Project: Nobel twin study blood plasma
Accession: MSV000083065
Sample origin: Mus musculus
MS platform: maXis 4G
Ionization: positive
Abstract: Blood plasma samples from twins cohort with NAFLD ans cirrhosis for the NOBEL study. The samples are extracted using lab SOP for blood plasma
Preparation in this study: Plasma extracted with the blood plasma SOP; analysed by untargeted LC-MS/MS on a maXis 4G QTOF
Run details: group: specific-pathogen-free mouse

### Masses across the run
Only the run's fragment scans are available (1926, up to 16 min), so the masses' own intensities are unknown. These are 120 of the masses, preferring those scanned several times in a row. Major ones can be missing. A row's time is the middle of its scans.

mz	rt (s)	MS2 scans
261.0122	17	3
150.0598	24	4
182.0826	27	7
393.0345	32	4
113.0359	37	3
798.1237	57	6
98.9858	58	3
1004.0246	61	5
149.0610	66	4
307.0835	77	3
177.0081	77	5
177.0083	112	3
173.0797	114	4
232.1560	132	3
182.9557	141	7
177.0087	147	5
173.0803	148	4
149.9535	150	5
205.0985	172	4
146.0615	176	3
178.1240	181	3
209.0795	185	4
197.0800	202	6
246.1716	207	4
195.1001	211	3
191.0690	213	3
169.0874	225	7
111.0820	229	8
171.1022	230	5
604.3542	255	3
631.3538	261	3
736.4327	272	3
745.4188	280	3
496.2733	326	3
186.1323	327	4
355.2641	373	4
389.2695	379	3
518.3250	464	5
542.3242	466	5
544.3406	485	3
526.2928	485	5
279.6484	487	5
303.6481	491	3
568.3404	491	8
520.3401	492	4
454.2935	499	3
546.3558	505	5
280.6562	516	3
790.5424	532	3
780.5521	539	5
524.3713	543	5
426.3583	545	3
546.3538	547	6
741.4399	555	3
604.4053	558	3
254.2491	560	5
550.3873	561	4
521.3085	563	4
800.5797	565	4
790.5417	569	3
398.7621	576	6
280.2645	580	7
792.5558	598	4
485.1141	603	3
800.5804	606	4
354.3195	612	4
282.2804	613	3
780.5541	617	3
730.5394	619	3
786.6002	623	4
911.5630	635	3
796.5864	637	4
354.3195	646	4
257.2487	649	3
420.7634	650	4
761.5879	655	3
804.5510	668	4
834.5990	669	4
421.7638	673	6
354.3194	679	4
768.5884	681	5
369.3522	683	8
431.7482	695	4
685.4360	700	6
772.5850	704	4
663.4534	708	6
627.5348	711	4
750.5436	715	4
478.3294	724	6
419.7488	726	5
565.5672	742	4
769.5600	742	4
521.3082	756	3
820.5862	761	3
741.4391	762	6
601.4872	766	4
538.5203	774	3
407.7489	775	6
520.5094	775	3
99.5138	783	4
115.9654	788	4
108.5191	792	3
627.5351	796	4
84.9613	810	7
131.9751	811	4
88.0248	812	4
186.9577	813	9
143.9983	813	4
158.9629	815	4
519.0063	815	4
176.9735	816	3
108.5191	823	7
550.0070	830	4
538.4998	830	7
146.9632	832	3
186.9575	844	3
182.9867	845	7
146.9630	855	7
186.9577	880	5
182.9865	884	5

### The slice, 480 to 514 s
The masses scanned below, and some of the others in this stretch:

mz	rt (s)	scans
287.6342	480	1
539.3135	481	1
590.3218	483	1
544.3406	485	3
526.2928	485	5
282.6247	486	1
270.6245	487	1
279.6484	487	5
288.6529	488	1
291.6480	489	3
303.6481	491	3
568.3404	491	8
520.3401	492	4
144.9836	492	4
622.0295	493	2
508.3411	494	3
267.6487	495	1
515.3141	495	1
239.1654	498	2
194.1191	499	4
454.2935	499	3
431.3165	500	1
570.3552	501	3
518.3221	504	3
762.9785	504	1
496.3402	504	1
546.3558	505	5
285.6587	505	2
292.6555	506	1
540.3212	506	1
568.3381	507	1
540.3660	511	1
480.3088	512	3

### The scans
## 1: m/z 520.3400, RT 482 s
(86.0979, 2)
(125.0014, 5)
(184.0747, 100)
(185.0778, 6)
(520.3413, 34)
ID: Probably LPC 18:2, C26H50NO7P, as [M+H]+. (p = 0.84).
Peak formulas, by exact mass:
125.0014 C2H6O4P+
184.0747 C5H15NO4P+
520.3413 C26H51NO7P+ (precursor)

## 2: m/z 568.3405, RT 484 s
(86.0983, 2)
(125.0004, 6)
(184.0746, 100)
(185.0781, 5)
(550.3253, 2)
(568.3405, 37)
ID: Probably LPC 22:6, C30H50NO7P, as [M+H]+. (p = 0.84).
Peak formulas, by exact mass:
125.0004 C2H6O4P+
184.0746 C5H15NO4P+
568.3405 C30H51NO7P+ (precursor)

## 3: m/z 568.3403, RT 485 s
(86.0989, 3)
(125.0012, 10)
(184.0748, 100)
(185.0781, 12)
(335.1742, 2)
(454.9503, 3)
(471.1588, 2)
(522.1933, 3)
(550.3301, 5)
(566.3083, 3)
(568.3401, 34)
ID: Probably LPC 22:6, C30H50NO7P, as [M+H]+. This scan alone may not settle the call. (p = 0.79).
Peak formulas, by exact mass:
125.0012 C2H6O4P+
184.0748 C5H15NO4P+
568.3401 C30H51NO7P+ (precursor)

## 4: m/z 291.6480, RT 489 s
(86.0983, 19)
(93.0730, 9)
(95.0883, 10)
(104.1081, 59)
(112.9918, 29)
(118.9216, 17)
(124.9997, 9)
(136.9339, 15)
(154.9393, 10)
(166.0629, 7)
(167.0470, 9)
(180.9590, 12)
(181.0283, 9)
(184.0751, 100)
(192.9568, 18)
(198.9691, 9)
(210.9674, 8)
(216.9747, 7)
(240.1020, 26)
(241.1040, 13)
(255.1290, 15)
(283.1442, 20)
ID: Formula: undetermined. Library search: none.

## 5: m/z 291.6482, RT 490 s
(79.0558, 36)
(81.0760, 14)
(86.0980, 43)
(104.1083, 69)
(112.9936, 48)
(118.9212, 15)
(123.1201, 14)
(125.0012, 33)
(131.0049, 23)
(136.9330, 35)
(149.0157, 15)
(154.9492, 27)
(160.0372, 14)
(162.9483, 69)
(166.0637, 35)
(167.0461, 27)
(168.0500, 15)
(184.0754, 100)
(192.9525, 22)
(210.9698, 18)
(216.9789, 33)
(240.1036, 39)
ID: Formula: undetermined. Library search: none.

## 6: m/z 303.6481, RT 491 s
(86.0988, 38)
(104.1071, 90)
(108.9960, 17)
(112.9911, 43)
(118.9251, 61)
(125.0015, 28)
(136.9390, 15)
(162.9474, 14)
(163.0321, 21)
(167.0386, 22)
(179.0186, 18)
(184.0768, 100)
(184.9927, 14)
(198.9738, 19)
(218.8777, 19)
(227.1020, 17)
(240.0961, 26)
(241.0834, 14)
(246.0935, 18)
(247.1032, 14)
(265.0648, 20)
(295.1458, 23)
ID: Formula: undetermined. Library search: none.

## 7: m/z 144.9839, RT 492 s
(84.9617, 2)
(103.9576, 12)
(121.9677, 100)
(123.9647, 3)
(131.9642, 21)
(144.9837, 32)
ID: Best ion formula, uncertain: C5H2N2NaS+. The call may need more than this one scan. Some main peaks are unassigned, so the spectrum may be mixed.

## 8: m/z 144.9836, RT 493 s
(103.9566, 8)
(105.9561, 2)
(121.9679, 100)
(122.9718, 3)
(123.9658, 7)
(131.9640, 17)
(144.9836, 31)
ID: Best ion formula, uncertain: C5H2N2NaS+. The call may need more than this one scan. Some main peaks are unassigned, so the spectrum may be mixed.

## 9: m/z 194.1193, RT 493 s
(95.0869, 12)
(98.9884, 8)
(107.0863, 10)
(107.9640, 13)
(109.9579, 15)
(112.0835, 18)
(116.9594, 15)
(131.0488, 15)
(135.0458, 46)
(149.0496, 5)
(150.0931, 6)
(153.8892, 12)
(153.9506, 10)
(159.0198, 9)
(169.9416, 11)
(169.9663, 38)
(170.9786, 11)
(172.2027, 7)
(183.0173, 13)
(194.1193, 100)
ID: Losses from the precursor: C3H9N to 135.0458. Formula: undetermined. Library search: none.

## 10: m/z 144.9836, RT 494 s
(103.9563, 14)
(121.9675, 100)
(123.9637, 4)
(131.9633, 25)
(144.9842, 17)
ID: Best ion formula, uncertain: C5H2N2NaS+. The call may need more than this one scan. Some main peaks are unassigned, so the spectrum may be mixed.

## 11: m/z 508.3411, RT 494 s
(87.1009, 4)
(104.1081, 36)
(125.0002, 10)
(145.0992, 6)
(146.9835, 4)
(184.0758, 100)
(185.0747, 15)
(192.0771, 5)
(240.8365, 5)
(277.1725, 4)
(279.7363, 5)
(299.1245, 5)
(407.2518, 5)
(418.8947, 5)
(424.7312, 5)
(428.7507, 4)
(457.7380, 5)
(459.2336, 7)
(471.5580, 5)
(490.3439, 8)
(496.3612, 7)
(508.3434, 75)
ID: A weak lead: LPC 17:1, C25H50NO7P, [M+H]+. (p = 0.64).
Peak formulas, by exact mass:
104.1081 C5H14NO+
125.0002 C2H6O4P+
184.0758 C5H15NO4P+
508.3434 C25H51NO7P+ (precursor)

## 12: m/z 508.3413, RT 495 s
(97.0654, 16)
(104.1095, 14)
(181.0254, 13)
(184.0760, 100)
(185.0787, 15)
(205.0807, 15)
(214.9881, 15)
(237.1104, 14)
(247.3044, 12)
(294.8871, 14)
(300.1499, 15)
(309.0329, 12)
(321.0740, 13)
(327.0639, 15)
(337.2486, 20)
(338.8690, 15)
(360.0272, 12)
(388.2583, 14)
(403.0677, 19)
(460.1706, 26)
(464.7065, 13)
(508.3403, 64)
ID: The ion is C25H51NO7P+. This scan alone may not settle the call.

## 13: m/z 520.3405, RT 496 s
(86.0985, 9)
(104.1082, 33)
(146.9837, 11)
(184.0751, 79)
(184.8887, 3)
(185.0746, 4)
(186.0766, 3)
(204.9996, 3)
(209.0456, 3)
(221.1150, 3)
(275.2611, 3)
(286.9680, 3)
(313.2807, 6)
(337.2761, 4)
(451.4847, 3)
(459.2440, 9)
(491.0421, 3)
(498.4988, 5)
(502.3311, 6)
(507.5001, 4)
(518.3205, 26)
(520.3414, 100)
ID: A weak lead: LPC 18:2, C26H50NO7P, [M+H]+. (p = 0.58).
Peak formulas, by exact mass:
104.1082 C5H14NO+
184.0751 C5H15NO4P+
275.2611 C16H35O3+
337.2761 C21H37O3+
502.3311 C26H49NO6P+
520.3414 C26H51NO7P+ (precursor)

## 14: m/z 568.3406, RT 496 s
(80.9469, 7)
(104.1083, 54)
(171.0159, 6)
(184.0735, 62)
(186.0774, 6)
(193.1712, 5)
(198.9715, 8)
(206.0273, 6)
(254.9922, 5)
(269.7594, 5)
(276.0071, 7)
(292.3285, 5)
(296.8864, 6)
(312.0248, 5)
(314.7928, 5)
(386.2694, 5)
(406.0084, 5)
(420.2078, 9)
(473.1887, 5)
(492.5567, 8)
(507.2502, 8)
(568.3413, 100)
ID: The ion is C28H52NNaO7P+. (p = 0.94). Class: Glycerophospholipids. This ion alone may not settle the call.
Peak formulas, by exact mass:
104.1083 C5H14NO+
568.3413 C28H52NNaO7P+ (precursor)

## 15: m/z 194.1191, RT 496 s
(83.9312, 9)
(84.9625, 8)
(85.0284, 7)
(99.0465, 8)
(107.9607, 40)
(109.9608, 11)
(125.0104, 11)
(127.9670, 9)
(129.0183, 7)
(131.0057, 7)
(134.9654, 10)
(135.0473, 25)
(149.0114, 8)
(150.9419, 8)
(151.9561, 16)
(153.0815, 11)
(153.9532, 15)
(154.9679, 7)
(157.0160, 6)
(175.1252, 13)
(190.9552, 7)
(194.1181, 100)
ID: Best ion formula, uncertain: C11H16NO2+. This scan alone may not settle the call. Some main peaks are unassigned, so the spectrum may be mixed.

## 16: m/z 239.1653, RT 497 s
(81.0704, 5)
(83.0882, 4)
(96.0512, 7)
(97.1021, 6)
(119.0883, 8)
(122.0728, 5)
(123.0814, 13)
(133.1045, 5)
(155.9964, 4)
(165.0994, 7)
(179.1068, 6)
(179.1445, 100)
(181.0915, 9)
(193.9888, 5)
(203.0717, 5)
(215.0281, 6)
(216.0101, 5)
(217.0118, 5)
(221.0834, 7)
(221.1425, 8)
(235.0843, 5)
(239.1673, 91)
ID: Best ion formula, uncertain: C14H23O3+. (p = 0.56).
Candidates for C14H22O3 [M+H]+, with the chance of each:
(4-acetyl-1,7,7-trimethyl-2-bicyclo[2.2.1]heptanyl) acetate, CC(=O)OC1CC2(C(C)=O)CCC1(C)C2(C)C 10%
[(4Z,9E)-11-oxododeca-4,9-dien-4-yl] acetate, CCCC(=CCCCC=CC(C)=O)OC(C)=O 4%
COC1=C2CCCCC2(C)CCC1OC(C)=O 4%
not listed 82%
Peak formulas, by exact mass:
81.0704 C6H9+
97.1021 C7H13+
123.0814 C8H11O+
179.1445 C12H19O+
239.1673 C14H23O3+ (precursor)

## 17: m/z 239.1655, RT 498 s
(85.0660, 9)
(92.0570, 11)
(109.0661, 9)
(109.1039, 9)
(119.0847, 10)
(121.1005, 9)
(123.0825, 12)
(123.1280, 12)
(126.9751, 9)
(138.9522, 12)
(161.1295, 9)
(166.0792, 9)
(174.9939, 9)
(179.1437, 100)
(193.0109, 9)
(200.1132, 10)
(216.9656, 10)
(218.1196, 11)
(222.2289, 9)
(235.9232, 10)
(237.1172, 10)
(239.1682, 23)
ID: Best ion formula, uncertain: C14H23O3+. (p = 0.55).
Peak formulas, by exact mass:
85.0660 C5H9O+
109.0661 C7H9O+
179.1437 C12H19O+
239.1682 C14H23O3+ (precursor)

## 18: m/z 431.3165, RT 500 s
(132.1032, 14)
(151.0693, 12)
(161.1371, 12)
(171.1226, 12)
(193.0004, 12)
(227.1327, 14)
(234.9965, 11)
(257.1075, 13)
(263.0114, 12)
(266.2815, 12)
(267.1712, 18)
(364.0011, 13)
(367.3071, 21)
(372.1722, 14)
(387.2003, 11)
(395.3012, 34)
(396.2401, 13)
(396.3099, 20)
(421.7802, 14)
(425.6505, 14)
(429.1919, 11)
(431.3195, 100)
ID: The ion is C27H43O4+. This scan alone may not settle the call. Some main peaks are unassigned, so the spectrum may be mixed.

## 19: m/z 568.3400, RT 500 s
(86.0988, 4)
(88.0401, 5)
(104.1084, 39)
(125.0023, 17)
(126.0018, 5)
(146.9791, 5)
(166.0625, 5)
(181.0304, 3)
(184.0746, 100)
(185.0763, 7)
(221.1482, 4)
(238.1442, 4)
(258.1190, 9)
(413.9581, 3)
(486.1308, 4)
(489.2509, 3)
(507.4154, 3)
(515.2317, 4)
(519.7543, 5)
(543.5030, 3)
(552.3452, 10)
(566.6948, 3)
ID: A weak lead: LPC 22:6, C30H50NO7P, [M+H]+. (p = 0.51).
Peak formulas, by exact mass:
88.0401 C3H6NO2+
104.1084 C5H14NO+
184.0746 C5H15NO4P+
238.1442 C13H20NO3+

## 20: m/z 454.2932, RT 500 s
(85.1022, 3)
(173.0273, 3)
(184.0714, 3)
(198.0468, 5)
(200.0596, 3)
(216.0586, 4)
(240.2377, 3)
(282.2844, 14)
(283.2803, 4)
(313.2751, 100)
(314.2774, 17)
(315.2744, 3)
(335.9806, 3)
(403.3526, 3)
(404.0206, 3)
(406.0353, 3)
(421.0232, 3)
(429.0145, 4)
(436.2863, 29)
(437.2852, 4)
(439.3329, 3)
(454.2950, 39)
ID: Fragments are those of a lysophosphatidylethanolamine. Mass fits LPE 16:0, C21H44NO7P, as [M+H]+. Branching and the place of the chain on the backbone are not determined.
Peak formulas, by exact mass:
313.2751 C19H37O3+
436.2863 C21H43NO6P+
454.2950 C21H45NO7P+ (precursor)

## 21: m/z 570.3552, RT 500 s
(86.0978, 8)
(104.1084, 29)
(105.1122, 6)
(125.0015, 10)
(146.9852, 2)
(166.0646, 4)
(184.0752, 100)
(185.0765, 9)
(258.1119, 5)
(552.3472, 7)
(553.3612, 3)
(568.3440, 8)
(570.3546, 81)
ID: Formula: undetermined. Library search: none.

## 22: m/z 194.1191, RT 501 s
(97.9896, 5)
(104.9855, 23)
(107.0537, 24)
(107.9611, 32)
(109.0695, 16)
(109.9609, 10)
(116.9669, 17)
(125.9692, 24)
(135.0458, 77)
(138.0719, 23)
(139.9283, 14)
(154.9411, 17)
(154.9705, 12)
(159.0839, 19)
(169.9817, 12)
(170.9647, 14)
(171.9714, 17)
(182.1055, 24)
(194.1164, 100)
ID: Losses from the precursor: H2O + NH3 to 159.0839, C3H9N to 135.0458. Formula: undetermined. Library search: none.

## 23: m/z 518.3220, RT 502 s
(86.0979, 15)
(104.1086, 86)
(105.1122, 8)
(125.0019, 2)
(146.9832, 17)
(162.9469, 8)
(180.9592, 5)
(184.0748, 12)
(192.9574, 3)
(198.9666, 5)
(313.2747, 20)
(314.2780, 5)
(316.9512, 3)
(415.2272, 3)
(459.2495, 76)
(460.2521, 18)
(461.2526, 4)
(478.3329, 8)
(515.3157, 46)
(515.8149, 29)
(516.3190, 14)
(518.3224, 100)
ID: The ion is C24H50NNaO7P+. (p = 1.00). Class: Glycerophospholipids.
Peak formulas, by exact mass:
86.0979 C5H12N+
104.1086 C5H14NO+
146.9832 C2H5NaO4P+
313.2747 C19H37O3+
459.2495 C21H41NaO7P+
518.3224 C24H50NNaO7P+ (precursor)

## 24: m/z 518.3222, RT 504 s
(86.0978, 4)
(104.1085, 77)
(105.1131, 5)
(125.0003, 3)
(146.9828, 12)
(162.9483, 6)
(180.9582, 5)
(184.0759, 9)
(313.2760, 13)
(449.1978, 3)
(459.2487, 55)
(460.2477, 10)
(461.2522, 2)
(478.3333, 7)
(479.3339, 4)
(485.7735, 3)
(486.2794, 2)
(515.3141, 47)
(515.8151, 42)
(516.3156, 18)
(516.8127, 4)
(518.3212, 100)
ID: Formula: undetermined. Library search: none.

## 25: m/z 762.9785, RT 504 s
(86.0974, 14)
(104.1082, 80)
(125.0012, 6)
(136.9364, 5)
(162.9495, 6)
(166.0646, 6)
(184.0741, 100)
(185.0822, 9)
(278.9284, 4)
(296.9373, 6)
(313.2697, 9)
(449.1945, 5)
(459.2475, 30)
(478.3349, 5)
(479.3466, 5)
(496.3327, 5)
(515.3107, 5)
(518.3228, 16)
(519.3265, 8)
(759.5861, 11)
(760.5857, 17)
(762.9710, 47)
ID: Formula: undetermined. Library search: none.

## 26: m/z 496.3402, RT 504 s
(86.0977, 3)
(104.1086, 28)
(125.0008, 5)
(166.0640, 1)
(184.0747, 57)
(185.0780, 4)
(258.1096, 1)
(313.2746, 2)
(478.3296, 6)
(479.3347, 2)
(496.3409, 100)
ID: LPC 16:0, C24H50NO7P, [M+H]+; lysophosphatidylcholine by its class-specific fragments.
Peak formulas, by exact mass:
86.0977 C5H12N+
104.1086 C5H14NO+
125.0008 C2H6O4P+
184.0747 C5H15NO4P+
496.3409 C24H51NO7P+ (precursor)

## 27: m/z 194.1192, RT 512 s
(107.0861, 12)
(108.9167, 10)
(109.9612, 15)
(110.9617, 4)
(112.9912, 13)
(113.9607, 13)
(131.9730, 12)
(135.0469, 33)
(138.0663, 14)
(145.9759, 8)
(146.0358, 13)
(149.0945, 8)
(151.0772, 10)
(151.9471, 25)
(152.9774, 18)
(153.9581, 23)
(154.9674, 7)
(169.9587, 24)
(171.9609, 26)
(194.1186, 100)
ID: Best ion formula, uncertain: C11H16NO2+. This scan alone may not settle the call. Some main peaks are unassigned, so the spectrum may be mixed.

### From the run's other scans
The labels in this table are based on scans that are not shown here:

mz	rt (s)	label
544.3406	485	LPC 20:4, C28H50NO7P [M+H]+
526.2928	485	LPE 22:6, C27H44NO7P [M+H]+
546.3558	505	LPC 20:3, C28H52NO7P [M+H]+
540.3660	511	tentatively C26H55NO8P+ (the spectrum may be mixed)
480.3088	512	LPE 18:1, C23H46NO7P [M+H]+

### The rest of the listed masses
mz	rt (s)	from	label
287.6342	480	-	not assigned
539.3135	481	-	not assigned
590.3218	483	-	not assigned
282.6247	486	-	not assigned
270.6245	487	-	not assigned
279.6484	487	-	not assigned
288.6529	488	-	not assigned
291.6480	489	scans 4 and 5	not assigned
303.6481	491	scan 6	not assigned
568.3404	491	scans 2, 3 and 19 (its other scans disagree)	likely LPC 22:6, C30H50NO7P [M+H]+
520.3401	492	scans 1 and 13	likely LPC 18:2, C26H50NO7P [M+H]+
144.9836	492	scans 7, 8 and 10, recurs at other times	tentatively C5H2N2NaS+ (the spectrum may be mixed) (perhaps background, or a peak's tail)
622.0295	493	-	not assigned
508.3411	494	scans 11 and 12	tentatively LPC 17:1, C25H50NO7P [M+H]+
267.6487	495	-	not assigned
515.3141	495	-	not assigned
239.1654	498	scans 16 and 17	tentatively C14H23O3+
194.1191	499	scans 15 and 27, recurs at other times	tentatively C11H16NO2+ (the spectrum may be mixed) (perhaps background, or a peak's tail)
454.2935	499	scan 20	LPE 16:0, C21H44NO7P [M+H]+
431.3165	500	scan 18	probably C27H43O4+ (the spectrum may be mixed)
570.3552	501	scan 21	not assigned
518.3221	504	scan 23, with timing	probably [M+Na]+ of the molecule that gives 496.3402 (LPC 16:0)
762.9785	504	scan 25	not assigned
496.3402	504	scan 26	LPC 16:0, C24H50NO7P [M+H]+
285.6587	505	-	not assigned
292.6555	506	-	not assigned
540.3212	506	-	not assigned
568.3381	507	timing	probably [M+Na]+ of the molecule that gives 546.3558 (LPC 20:3)

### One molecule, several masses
- At 504 s, 2 masses probably come from one molecule, LPC 16:0 (C24H50NO7P): 496.3402 [M+H]+ and 518.3221 [M+Na]+.
- At 505 s, 2 masses probably come from one molecule, LPC 20:3 (C28H52NO7P): 546.3558 [M+H]+ and 568.3381 [M+Na]+.